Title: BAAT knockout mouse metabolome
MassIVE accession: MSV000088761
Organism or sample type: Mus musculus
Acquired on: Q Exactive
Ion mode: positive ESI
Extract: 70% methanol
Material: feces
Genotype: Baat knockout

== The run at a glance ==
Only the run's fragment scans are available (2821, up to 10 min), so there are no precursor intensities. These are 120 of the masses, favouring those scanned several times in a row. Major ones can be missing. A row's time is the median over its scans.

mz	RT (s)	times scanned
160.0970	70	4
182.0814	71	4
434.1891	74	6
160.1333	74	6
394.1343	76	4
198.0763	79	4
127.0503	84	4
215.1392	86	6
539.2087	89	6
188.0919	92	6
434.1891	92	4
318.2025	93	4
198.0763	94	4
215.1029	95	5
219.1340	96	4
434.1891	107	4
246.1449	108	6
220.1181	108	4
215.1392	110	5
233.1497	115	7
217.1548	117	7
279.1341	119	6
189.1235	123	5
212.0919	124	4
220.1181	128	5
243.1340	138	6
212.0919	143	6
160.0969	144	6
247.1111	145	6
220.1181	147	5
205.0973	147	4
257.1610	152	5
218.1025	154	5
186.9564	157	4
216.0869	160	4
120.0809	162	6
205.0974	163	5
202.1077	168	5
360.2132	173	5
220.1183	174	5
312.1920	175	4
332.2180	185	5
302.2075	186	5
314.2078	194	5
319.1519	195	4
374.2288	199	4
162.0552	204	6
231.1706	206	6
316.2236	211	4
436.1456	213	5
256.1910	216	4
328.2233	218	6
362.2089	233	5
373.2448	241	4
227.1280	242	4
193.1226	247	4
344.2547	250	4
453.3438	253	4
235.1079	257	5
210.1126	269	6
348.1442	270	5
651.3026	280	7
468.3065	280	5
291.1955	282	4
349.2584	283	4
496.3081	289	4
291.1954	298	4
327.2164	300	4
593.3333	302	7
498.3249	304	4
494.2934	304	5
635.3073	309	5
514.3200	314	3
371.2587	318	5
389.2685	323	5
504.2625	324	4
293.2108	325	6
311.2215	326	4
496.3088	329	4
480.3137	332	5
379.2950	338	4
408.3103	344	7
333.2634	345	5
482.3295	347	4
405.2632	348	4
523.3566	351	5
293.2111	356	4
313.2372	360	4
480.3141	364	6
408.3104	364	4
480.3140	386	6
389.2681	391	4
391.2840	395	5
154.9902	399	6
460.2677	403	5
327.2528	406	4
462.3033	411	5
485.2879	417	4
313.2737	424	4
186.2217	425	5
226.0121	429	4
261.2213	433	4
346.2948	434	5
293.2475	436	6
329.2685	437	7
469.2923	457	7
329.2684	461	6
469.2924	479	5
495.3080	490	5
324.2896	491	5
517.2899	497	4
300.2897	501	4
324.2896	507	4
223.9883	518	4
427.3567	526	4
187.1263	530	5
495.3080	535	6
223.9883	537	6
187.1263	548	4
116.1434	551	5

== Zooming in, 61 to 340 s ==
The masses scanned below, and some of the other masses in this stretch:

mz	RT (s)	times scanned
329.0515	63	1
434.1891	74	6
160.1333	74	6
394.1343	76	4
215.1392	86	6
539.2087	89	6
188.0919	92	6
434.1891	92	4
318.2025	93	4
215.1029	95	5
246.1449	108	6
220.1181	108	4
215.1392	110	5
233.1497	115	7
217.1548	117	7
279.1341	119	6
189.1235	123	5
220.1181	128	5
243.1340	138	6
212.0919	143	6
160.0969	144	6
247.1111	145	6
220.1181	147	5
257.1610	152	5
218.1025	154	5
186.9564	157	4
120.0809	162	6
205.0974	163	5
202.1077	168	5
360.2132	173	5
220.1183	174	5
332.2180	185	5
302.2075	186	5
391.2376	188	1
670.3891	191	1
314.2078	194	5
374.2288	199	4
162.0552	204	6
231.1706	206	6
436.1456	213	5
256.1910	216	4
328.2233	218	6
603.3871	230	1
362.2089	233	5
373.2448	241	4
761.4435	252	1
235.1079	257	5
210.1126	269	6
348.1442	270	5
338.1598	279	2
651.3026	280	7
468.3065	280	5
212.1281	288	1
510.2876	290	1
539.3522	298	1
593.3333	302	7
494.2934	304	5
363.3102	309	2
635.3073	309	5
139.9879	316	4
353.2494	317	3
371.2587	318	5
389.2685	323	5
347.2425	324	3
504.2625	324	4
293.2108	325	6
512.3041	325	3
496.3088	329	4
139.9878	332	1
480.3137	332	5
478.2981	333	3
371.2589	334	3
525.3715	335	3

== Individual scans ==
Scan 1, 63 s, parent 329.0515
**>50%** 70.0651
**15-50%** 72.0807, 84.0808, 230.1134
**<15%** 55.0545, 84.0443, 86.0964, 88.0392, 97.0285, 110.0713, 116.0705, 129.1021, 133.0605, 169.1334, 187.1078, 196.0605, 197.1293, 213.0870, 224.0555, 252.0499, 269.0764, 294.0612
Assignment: Fragments with one fitting formula: 110.0713 C5H8N3+, 86.0964 C5H12N+, 84.0808 C5H10N+, 72.0807 C4H10N+, 70.0651 C4H8N+. Often a marker: 84.0808 (lysine or pipecolate immonium), 70.0651 (proline immonium); isomers are possible. No formula scored well. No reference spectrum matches.

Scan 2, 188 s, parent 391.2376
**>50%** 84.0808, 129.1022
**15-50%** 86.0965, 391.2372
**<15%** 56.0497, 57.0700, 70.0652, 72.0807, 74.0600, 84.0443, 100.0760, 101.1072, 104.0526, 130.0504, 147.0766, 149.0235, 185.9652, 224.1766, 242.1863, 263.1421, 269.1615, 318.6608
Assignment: Likely formula C17H34N4O4S ([M+H]+, ion C17H35N4O4S+). Class: Polypeptides.
Peaks:
- 391.2372 C17H35N4O4S+ (precursor)
- 263.1421 C11H23N2O3S+
- 242.1863 C12H24N3O2+
- 149.0235 C8H5O3+
- 129.1022 C6H13N2O+
- 101.1072 C5H13N2+
- 86.0965 C5H12N+
- 84.0808 C5H10N+
- 84.0443 C4H6NO+
- 74.0600 C3H8NO+
- 72.0807 C4H10N+
- 70.0652 C4H8N+
- 56.0497 C3H6N+

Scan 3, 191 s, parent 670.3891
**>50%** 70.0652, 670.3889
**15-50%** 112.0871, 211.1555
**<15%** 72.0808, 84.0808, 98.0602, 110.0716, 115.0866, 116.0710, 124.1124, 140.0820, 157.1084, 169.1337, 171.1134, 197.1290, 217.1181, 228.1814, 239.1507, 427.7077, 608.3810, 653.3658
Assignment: Likely formula C29H51N9O9 ([M+H]+, ion C29H52N9O9+).
Peaks:
- 670.3889 C29H52N9O9+ (precursor)
- 228.1814 C10H22N5O+
- 217.1181 C9H17N2O4+
- 211.1555 C10H19N4O+
- 171.1134 C8H15N2O2+
- 169.1337 C9H17N2O+
- 157.1084 C6H13N4O+
- 140.0820 C6H10N3O+
- 124.1124 C8H14N+
- 112.0871 C5H10N3+
- 84.0808 C5H10N+
- 72.0808 C4H10N+
- 70.0652 C4H8N+
Structure candidates for C29H51N9O9 [M+H]+, most likely first:
- CC(C)C(NC(=O)C(N)CCCNC(=N)N)C(=O)N1CCCC1C(=O)NC(C(=O)N1CCCC1C(=O)NC(C(=O)O)C(C)O)C(C)O (in silico) 11%
- something else 89%

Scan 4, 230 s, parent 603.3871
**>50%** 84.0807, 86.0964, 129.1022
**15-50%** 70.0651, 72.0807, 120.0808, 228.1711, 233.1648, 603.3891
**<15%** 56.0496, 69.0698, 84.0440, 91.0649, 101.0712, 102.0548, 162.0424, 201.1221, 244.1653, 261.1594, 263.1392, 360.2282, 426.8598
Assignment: Likely formula C31H50N6O6 ([M+H]+, ion C31H51N6O6+).
Peaks:
- 603.3891 C31H51N6O6+ (precursor)
- 360.2282 C20H30N3O3+
- 263.1392 C14H19N2O3+
- 261.1594 C15H21N2O2+
- 244.1653 C11H22N3O3+
- 233.1648 C14H21N2O+
- 228.1711 C11H22N3O2+
- 129.1022 C6H13N2O+
- 120.0808 C8H10N+
- 102.0548 C4H8NO2+
- 101.0712 C4H9N2O+
- 86.0964 C5H12N+
- 84.0807 C5H10N+
- 84.0440 C4H6NO+
- 72.0807 C4H10N+
- 70.0651 C4H8N+
Structure candidates for C31H50N6O6 [M+H]+, most likely first:
- CCC(C)C(NC(=O)C(N)Cc1ccccc1)C(=O)NC(C(=O)NC(CCCCN)C(=O)N1CCCC1C(=O)O)C(C)C (in silico) 7%
- CCC(C)C(N)C(=O)NC(Cc1ccccc1)C(=O)NC(C(=O)NC(CCCCN)C(=O)N1CCCC1C(=O)O)C(C)C (in silico) 4%
- something else 89%

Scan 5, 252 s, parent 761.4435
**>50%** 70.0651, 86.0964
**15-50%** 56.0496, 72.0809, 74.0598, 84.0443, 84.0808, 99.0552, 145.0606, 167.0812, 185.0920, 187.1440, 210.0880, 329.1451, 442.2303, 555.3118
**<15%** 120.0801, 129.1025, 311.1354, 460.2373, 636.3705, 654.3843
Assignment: Fragments with one fitting formula: 167.0812 C8H11N2O2+, 145.0606 C5H9N2O3+, 129.1025 C6H13N2O+, 99.0552 C4H7N2O+, 86.0964 C5H12N+, 84.0808 C5H10N+, 84.0443 C4H6NO+, 74.0598 C3H8NO+, 72.0809 C4H10N+, 70.0651 C4H8N+, 56.0496 C3H6N+. Often a marker: 86.0964 (leucine or isoleucine immonium), 84.0808 (lysine or pipecolate immonium), 84.0443 (glutamate or glutamine fragment); isomers are possible. No formula scored well. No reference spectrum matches.

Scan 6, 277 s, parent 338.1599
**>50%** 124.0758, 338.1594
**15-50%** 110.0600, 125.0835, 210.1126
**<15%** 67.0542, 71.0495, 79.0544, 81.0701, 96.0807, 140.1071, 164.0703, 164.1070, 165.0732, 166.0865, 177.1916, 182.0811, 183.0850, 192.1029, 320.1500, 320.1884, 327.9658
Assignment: Likely formula C17H23NO6 ([M+H]+, ion C17H24NO6+).
Peaks:
- 338.1594 C17H24NO6+ (precursor)
- 210.1126 C11H16NO3+
- 182.0811 C9H12NO3+
- 166.0865 C9H12NO2+
- 164.1070 C10H14NO+
- 164.0703 C9H10NO2+
- 140.1071 C8H14NO+
- 124.0758 C7H10NO+
- 110.0600 C6H8NO+
- 96.0807 C6H10N+
- 81.0701 C6H9+
- 79.0544 C6H7+

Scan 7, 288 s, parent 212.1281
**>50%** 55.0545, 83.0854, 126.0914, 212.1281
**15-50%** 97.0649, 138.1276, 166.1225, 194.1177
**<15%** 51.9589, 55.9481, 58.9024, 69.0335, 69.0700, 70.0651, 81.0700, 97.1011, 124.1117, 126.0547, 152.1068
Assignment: Likely formula C11H17NO3 ([M+H]+, ion C11H18NO3+).
Peaks:
- 212.1281 C11H18NO3+ (precursor)
- 194.1177 C11H16NO2+
- 166.1225 C10H16NO+
- 152.1068 C9H14NO+
- 138.1276 C9H16N+
- 126.0914 C7H12NO+
- 126.0547 C6H8NO2+
- 124.1117 C8H14N+
- 97.1011 C7H13+
- 97.0649 C6H9O+
- 83.0854 C6H11+
- 81.0700 C6H9+
- 70.0651 C4H8N+
- 69.0700 C5H9+
- 69.0335 C4H5O+
- 55.0545 C4H7+

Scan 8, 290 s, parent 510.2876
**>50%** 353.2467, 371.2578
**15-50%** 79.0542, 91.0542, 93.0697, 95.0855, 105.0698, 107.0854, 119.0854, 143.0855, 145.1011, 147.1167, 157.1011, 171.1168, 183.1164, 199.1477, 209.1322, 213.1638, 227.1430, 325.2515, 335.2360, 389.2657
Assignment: Ion formula C27H44NO6S+; adduct and structure open. Class: Steroids and steroid derivatives.
Peaks:
- 371.2578 C24H35O3+
- 353.2467 C24H33O2+
- 335.2360 C24H31O+
- 325.2515 C23H33O+
- 227.1430 C16H19O+
- 213.1638 C16H21+
- 209.1322 C16H17+
- 199.1477 C15H19+
- 183.1164 C14H15+
- 171.1168 C13H15+
- 157.1011 C12H13+
- 147.1167 C11H15+
- 145.1011 C11H13+
- 143.0855 C11H11+
- 119.0854 C9H11+
- 107.0854 C8H11+
- 105.0698 C8H9+
- 95.0855 C7H11+
- 93.0697 C7H9+
- 91.0542 C7H7+
- 79.0542 C6H7+

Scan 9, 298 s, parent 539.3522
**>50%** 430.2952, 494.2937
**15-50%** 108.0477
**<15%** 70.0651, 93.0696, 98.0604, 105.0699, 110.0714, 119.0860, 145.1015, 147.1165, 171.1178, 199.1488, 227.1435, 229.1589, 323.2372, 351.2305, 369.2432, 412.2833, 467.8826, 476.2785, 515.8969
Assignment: Neutral losses: C2H7N to 494.2937. Fragments with one fitting formula: 119.0860 C9H11+, 98.0604 C5H8NO+. Tentative formulas, best first: C29H51N2O5S+ 0.11. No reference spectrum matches.

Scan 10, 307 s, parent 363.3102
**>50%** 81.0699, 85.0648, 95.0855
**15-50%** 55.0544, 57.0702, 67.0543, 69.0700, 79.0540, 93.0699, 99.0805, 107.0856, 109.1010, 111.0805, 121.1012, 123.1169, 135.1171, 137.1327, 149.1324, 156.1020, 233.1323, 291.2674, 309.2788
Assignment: Ion formula probably C20H43O5+.
Peaks:
- 309.2788 C20H37O2+
- 291.2674 C20H35O+
- 149.1324 C11H17+
- 137.1327 C10H17+
- 135.1171 C10H15+
- 123.1169 C9H15+
- 121.1012 C9H13+
- 111.0805 C7H11O+
- 109.1010 C8H13+
- 107.0856 C8H11+
- 99.0805 C6H11O+
- 95.0855 C7H11+
- 93.0699 C7H9+
- 85.0648 C5H9O+
- 81.0699 C6H9+
- 79.0540 C6H7+
- 69.0700 C5H9+
- 67.0543 C5H7+
- 57.0702 C4H9+
- 55.0544 C4H7+

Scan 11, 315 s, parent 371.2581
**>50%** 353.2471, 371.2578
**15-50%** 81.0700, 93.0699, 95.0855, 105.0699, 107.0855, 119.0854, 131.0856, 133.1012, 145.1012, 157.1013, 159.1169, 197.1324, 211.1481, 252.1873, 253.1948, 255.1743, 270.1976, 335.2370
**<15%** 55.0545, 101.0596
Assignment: Level 3: related to the [M+H-H2O]+ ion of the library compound, CC1(C(=O)O)CCCC2(C)C1CCC13CC(CCC21)C1(CO)OC31, with +C4H6 (+54.0470 Da). (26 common, 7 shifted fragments) Ion formula C24H35O3+. The scaffold is a hypothesis.
Peaks:
- 371.2578 C24H35O3+ (precursor)
- 353.2471 C24H33O2+
- 335.2370 C24H31O+
- 253.1948 C19H25+
- 211.1481 C16H19+
- 197.1324 C15H17+
- 159.1169 C12H15+
- 157.1013 C12H13+
- 145.1012 C11H13+
- 133.1012 C10H13+
- 131.0856 C10H11+
- 119.0854 C9H11+
- 107.0855 C8H11+
- 105.0699 C8H9+
- 95.0855 C7H11+
- 93.0699 C7H9+
- 81.0700 C6H9+

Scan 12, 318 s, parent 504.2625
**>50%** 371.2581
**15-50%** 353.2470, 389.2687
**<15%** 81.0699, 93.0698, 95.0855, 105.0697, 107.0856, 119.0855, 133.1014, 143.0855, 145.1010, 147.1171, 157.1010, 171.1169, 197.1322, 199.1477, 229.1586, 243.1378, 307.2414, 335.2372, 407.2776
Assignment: Ion formula C24H42NO8S+; adduct and structure open.

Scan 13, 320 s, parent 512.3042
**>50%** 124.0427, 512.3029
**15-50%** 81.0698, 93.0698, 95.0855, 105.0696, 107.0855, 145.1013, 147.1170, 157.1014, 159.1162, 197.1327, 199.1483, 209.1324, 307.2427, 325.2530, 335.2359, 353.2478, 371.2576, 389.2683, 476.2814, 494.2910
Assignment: Likely formula C27H45NO6S ([M+H]+, ion C27H46NO6S+). Class: Steroids and steroid derivatives.
Peaks:
- 512.3029 C27H46NO6S+ (precursor)
- 476.2814 C27H42NO4S+
- 389.2683 C24H37O4+
- 371.2576 C24H35O3+
- 353.2478 C24H33O2+
- 335.2359 C24H31O+
- 325.2530 C23H33O+
- 209.1324 C16H17+
- 199.1483 C15H19+
- 197.1327 C15H17+
- 159.1162 C12H15+
- 157.1014 C12H13+
- 147.1170 C11H15+
- 145.1013 C11H13+
- 124.0427 C3H10NO2S+
- 107.0855 C8H11+
- 105.0696 C8H9+
- 95.0855 C7H11+
- 93.0698 C7H9+
- 81.0698 C6H9+
Structure candidates for C27H45NO6S [M+H]+, most likely first:
- CC(CCC(=O)NCCS(C)(=O)=O)C1CCC2C3C(O)CC4CC(O)CCC4(C)C3CC(=O)C12C (in silico) 13%
- something else 87%

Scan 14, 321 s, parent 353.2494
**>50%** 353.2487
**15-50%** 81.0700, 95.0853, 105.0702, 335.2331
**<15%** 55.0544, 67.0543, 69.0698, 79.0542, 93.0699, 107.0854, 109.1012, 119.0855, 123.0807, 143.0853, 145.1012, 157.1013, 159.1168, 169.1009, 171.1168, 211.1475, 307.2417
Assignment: Fragments with one fitting formula: 171.1168 C13H15+, 159.1168 C12H15+, 157.1013 C12H13+, 145.1012 C11H13+, 143.0853 C11H11+, 123.0807 C8H11O+, 119.0855 C9H11+, 109.1012 C8H13+, 107.0854 C8H11+, 105.0702 C8H9+, 95.0853 C7H11+, 93.0699 C7H9+, 81.0700 C6H9+, 79.0542 C6H7+, 69.0698 C5H9+, 67.0543 C5H7+, 55.0544 C4H7+. Tentative formulas, best first: C21H37O2S+ 0.49. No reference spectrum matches.

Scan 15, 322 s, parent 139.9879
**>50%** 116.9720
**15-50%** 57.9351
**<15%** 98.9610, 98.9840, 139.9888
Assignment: Likely inorganic or metal-containing ion.

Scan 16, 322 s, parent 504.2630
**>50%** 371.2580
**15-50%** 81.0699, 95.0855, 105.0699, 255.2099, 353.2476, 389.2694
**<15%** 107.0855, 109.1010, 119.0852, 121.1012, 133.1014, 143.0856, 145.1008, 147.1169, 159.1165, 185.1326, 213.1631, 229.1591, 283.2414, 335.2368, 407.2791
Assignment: Ion formula C24H42NO8S+; adduct and structure open. Class: Steroids and steroid derivatives.
Peaks:
- 407.2791 C24H39O5+
- 283.2414 C21H31+
- 255.2099 C19H27+
- 229.1591 C16H21O+
- 213.1631 C16H21+
- 185.1326 C14H17+
- 159.1165 C12H15+
- 147.1169 C11H15+
- 145.1008 C11H13+
- 143.0856 C11H11+
- 133.1014 C10H13+
- 121.1012 C9H13+
- 119.0852 C9H11+
- 109.1010 C8H13+
- 107.0855 C8H11+
- 105.0699 C8H9+
- 95.0855 C7H11+
- 81.0699 C6H9+

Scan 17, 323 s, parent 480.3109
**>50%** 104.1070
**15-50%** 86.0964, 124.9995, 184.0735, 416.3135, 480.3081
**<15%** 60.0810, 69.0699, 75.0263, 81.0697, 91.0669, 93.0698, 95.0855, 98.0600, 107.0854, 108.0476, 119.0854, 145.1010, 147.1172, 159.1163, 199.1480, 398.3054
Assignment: Likely the lipid LPC 15:1 (C23H46NO7P, [M+H]+).
Peaks:
- 480.3081 C23H47NO7P+ (precursor)
- 199.1480 C15H19+
- 184.0735 C5H15NO4P+
- 159.1163 C12H15+
- 147.1172 C11H15+
- 145.1010 C11H13+
- 124.9995 C2H6O4P+
- 119.0854 C9H11+
- 107.0854 C8H11+
- 104.1070 C5H14NO+
- 98.0600 C5H8NO+
- 95.0855 C7H11+
- 93.0698 C7H9+
- 86.0964 C5H12N+
- 81.0697 C6H9+
- 69.0699 C5H9+
- 60.0810 C3H10N+

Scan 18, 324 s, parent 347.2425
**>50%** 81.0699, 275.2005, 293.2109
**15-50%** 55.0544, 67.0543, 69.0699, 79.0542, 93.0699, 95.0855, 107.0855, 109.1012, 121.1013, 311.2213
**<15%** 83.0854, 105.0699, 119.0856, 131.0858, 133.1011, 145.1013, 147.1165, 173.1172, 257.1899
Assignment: Likely formula C18H34O6 ([M+H]+, ion C18H35O6+). Class: Fatty Acyls.
Peaks:
- 311.2213 C18H31O4+
- 293.2109 C18H29O3+
- 275.2005 C18H27O2+
- 257.1899 C18H25O+
- 173.1172 C9H17O3+
- 147.1165 C11H15+
- 145.1013 C11H13+
- 133.1011 C10H13+
- 131.0858 C10H11+
- 121.1013 C9H13+
- 119.0856 C9H11+
- 109.1012 C8H13+
- 107.0855 C8H11+
- 105.0699 C8H9+
- 95.0855 C7H11+
- 93.0699 C7H9+
- 83.0854 C6H11+
- 81.0699 C6H9+
- 79.0542 C6H7+
- 69.0699 C5H9+
- 67.0543 C5H7+
- 55.0544 C4H7+

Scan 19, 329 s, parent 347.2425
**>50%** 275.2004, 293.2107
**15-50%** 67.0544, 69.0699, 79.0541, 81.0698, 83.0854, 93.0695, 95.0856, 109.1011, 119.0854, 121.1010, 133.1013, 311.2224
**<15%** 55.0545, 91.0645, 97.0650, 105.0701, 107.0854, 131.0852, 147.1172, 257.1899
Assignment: Likely formula C18H34O6 ([M+H]+, ion C18H35O6+). Class: Fatty Acyls.
Peaks:
- 311.2224 C18H31O4+
- 293.2107 C18H29O3+
- 275.2004 C18H27O2+
- 257.1899 C18H25O+
- 147.1172 C11H15+
- 133.1013 C10H13+
- 131.0852 C10H11+
- 121.1010 C9H13+
- 119.0854 C9H11+
- 109.1011 C8H13+
- 107.0854 C8H11+
- 105.0701 C8H9+
- 97.0650 C6H9O+
- 95.0856 C7H11+
- 93.0695 C7H9+
- 83.0854 C6H11+
- 81.0698 C6H9+
- 79.0541 C6H7+
- 69.0699 C5H9+
- 67.0544 C5H7+
- 55.0545 C4H7+

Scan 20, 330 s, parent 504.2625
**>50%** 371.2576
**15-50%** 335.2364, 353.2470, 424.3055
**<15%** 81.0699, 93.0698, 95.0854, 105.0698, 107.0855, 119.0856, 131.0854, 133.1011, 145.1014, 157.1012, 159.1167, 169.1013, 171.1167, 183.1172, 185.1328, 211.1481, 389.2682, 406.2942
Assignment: Ion formula C24H42NO8S+; adduct and structure open.

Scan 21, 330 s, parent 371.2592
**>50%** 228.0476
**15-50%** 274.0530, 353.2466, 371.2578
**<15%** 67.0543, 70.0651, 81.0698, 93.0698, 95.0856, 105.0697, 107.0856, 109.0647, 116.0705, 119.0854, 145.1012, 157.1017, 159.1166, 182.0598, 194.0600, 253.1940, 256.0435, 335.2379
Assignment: Fragments with one fitting formula: 159.1166 C12H15+, 157.1017 C12H13+, 145.1012 C11H13+, 119.0854 C9H11+, 116.0705 C5H10NO2+, 107.0856 C8H11+, 105.0697 C8H9+, 95.0856 C7H11+, 93.0698 C7H9+, 81.0698 C6H9+, 70.0651 C4H8N+. No formula scored well. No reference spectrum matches.

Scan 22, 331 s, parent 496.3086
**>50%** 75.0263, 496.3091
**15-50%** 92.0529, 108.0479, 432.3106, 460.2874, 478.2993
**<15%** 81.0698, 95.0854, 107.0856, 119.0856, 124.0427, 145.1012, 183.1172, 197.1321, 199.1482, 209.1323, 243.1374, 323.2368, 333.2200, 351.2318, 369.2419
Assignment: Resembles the [M+H]+ spectrum of a known compound (CSCCNC1CCC2(C)C(C1)CC(O)C1C2CC(O)C2(C)C(C(C)CCC(=O)O)CCC12, m/z 482.3299); the precursor differs by +O -H2. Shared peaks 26, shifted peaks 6. So [M+H]+ of C27H45NO5S. The formula is firmer than the structure.
Peaks:
- 496.3091 C27H46NO5S+ (precursor)
- 478.2993 C27H44NO4S+
- 460.2874 C27H42NO3S+
- 369.2419 C24H33O3+
- 351.2318 C24H31O2+
- 333.2200 C24H29O+
- 209.1323 C16H17+
- 199.1482 C15H19+
- 197.1321 C15H17+
- 183.1172 C14H15+
- 145.1012 C11H13+
- 119.0856 C9H11+
- 107.0856 C8H11+
- 95.0854 C7H11+
- 92.0529 C3H10NS+
- 81.0698 C6H9+
- 75.0263 C3H7S+

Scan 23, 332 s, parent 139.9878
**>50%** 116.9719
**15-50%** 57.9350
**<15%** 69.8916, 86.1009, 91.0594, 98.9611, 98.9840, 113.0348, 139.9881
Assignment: Likely inorganic or metal-containing ion.

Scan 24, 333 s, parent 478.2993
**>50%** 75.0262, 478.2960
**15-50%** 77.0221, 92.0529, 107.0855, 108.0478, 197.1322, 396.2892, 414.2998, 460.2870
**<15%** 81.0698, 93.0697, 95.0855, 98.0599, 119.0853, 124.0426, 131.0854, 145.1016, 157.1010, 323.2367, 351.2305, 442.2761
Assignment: Likely formula C27H43NO4S ([M+H]+, ion C27H44NO4S+). Class: Steroids and steroid derivatives.
Peaks:
- 478.2960 C27H44NO4S+ (precursor)
- 460.2870 C27H42NO3S+
- 442.2761 C27H40NO2S+
- 414.2998 C26H40NO3+
- 396.2892 C26H38NO2+
- 351.2305 C24H31O2+
- 323.2367 C23H31O+
- 197.1322 C15H17+
- 157.1010 C12H13+
- 145.1016 C11H13+
- 131.0854 C10H11+
- 124.0426 C3H10NO2S+
- 119.0853 C9H11+
- 108.0478 C3H10NOS+
- 107.0855 C8H11+
- 98.0599 C5H8NO+
- 95.0855 C7H11+
- 93.0697 C7H9+
- 92.0529 C3H10NS+
- 81.0698 C6H9+
- 75.0262 C3H7S+
Structure candidates for C27H43NO4S [M+H]+, most likely first:
- CC(CCC(=O)NCCS(C)=O)C1CCC2C3C(=O)CC4CC(=O)CCC4(C)C3CCC12C (in silico) 20%
- something else 80%

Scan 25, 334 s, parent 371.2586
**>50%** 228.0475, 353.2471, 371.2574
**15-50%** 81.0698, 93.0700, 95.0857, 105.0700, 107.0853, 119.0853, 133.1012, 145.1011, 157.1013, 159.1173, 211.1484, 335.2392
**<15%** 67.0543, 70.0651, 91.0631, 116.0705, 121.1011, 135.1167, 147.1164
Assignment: Neutral losses: H2O to 353.2471. Fragments with one fitting formula: 159.1173 C12H15+, 157.1013 C12H13+, 147.1164 C11H15+, 145.1011 C11H13+, 135.1167 C10H15+, 133.1012 C10H13+, 121.1011 C9H13+, 119.0853 C9H11+, 116.0705 C5H10NO2+, 107.0853 C8H11+, 105.0700 C8H9+, 95.0857 C7H11+, 93.0700 C7H9+, 81.0698 C6H9+, 70.0651 C4H8N+, 67.0543 C5H7+. No formula scored well. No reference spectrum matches.

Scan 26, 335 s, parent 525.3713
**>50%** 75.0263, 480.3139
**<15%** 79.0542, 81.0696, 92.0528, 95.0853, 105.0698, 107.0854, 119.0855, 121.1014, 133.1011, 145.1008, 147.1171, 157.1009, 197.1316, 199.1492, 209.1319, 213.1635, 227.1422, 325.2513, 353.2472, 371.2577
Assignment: Neutral losses: C2H7N to 480.3139. Fragments with one fitting formula: 157.1009 C12H13+, 145.1008 C11H13+, 121.1014 C9H13+, 119.0855 C9H11+, 107.0854 C8H11+. Tentative formulas, best first: C29H53N2O4S+ 0.41. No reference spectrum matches.

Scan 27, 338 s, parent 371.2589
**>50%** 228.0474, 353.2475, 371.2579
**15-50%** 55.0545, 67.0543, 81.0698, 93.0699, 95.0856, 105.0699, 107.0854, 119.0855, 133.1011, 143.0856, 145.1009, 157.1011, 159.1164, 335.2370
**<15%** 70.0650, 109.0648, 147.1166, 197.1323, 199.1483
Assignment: Neutral losses: H2O to 353.2475, 2 H2O to 335.2370. Fragments with one fitting formula: 159.1164 C12H15+, 157.1011 C12H13+, 147.1166 C11H15+, 145.1009 C11H13+, 143.0856 C11H11+, 133.1011 C10H13+, 119.0855 C9H11+, 109.0648 C7H9O+, 107.0854 C8H11+, 105.0699 C8H9+, 95.0856 C7H11+, 93.0699 C7H9+, 81.0698 C6H9+, 70.0650 C4H8N+, 67.0543 C5H7+, 55.0545 C4H7+. Often a marker: 70.0650 (proline immonium); isomers are possible. No formula scored well. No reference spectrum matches.

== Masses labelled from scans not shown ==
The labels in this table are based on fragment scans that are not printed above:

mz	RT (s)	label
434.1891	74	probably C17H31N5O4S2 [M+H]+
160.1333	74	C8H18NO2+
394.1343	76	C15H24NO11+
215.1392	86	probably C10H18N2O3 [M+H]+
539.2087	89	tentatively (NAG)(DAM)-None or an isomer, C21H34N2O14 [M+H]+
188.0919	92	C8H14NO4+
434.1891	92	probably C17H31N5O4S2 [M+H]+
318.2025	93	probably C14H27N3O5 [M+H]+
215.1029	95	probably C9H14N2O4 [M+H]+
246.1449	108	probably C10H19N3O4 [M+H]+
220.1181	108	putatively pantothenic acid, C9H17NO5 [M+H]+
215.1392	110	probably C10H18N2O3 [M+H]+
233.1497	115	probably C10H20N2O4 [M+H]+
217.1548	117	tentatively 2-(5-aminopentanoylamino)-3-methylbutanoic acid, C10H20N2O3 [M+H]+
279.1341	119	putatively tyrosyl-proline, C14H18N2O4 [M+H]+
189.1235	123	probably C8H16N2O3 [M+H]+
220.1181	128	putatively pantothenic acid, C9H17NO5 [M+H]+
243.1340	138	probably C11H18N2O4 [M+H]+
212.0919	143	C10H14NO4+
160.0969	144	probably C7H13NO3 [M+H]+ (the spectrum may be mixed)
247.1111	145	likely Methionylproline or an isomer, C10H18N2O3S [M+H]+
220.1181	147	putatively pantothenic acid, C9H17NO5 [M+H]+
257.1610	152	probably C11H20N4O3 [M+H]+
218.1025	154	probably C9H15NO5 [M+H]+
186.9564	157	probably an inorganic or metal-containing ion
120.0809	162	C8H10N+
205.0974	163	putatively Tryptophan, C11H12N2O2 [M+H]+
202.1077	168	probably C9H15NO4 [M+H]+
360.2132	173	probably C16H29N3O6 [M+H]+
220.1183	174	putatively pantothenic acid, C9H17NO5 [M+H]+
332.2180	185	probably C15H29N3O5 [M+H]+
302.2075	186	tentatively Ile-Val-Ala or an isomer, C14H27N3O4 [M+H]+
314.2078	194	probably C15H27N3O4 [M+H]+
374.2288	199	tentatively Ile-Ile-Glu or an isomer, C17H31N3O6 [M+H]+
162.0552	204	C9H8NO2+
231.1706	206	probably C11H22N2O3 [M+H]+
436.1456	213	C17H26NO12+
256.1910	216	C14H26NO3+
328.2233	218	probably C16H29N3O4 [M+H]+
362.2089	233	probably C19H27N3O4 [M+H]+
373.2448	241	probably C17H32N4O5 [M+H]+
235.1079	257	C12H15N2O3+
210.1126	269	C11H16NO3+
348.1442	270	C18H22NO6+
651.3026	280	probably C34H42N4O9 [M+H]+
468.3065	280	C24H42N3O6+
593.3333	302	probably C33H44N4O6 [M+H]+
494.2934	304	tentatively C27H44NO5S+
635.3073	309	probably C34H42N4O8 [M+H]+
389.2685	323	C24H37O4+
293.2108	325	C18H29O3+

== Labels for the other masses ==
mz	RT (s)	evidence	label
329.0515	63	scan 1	unassigned
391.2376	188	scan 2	probably C17H34N4O4S [M+H]+
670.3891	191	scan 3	probably C29H51N9O9 [M+H]+
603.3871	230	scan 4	probably C31H50N6O6 [M+H]+
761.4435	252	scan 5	unassigned
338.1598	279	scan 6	probably C17H23NO6 [M+H]+
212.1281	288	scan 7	probably C11H17NO3 [M+H]+
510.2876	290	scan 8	C27H44NO6S+
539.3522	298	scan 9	unassigned
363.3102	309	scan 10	tentatively C20H43O5+
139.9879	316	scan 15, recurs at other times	probably an inorganic or metal-containing ion (perhaps background, or a peak's tail)
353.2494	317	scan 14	unassigned
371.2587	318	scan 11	C24H35O3+
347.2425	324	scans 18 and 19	probably C18H34O6 [M+H]+
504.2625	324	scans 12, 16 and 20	probably C24H42NO8S+
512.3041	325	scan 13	probably C27H45NO6S [M+H]+
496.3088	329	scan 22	probably C27H45NO5S [M+H]+
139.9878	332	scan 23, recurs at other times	probably an inorganic or metal-containing ion (perhaps background, or a peak's tail)
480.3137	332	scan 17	likely LPC 15:1, C23H46NO7P [M+H]+
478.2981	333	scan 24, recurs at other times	probably C27H43NO4S [M+H]+ (perhaps background, or a peak's tail)
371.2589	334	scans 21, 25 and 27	unassigned
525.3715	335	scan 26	unassigned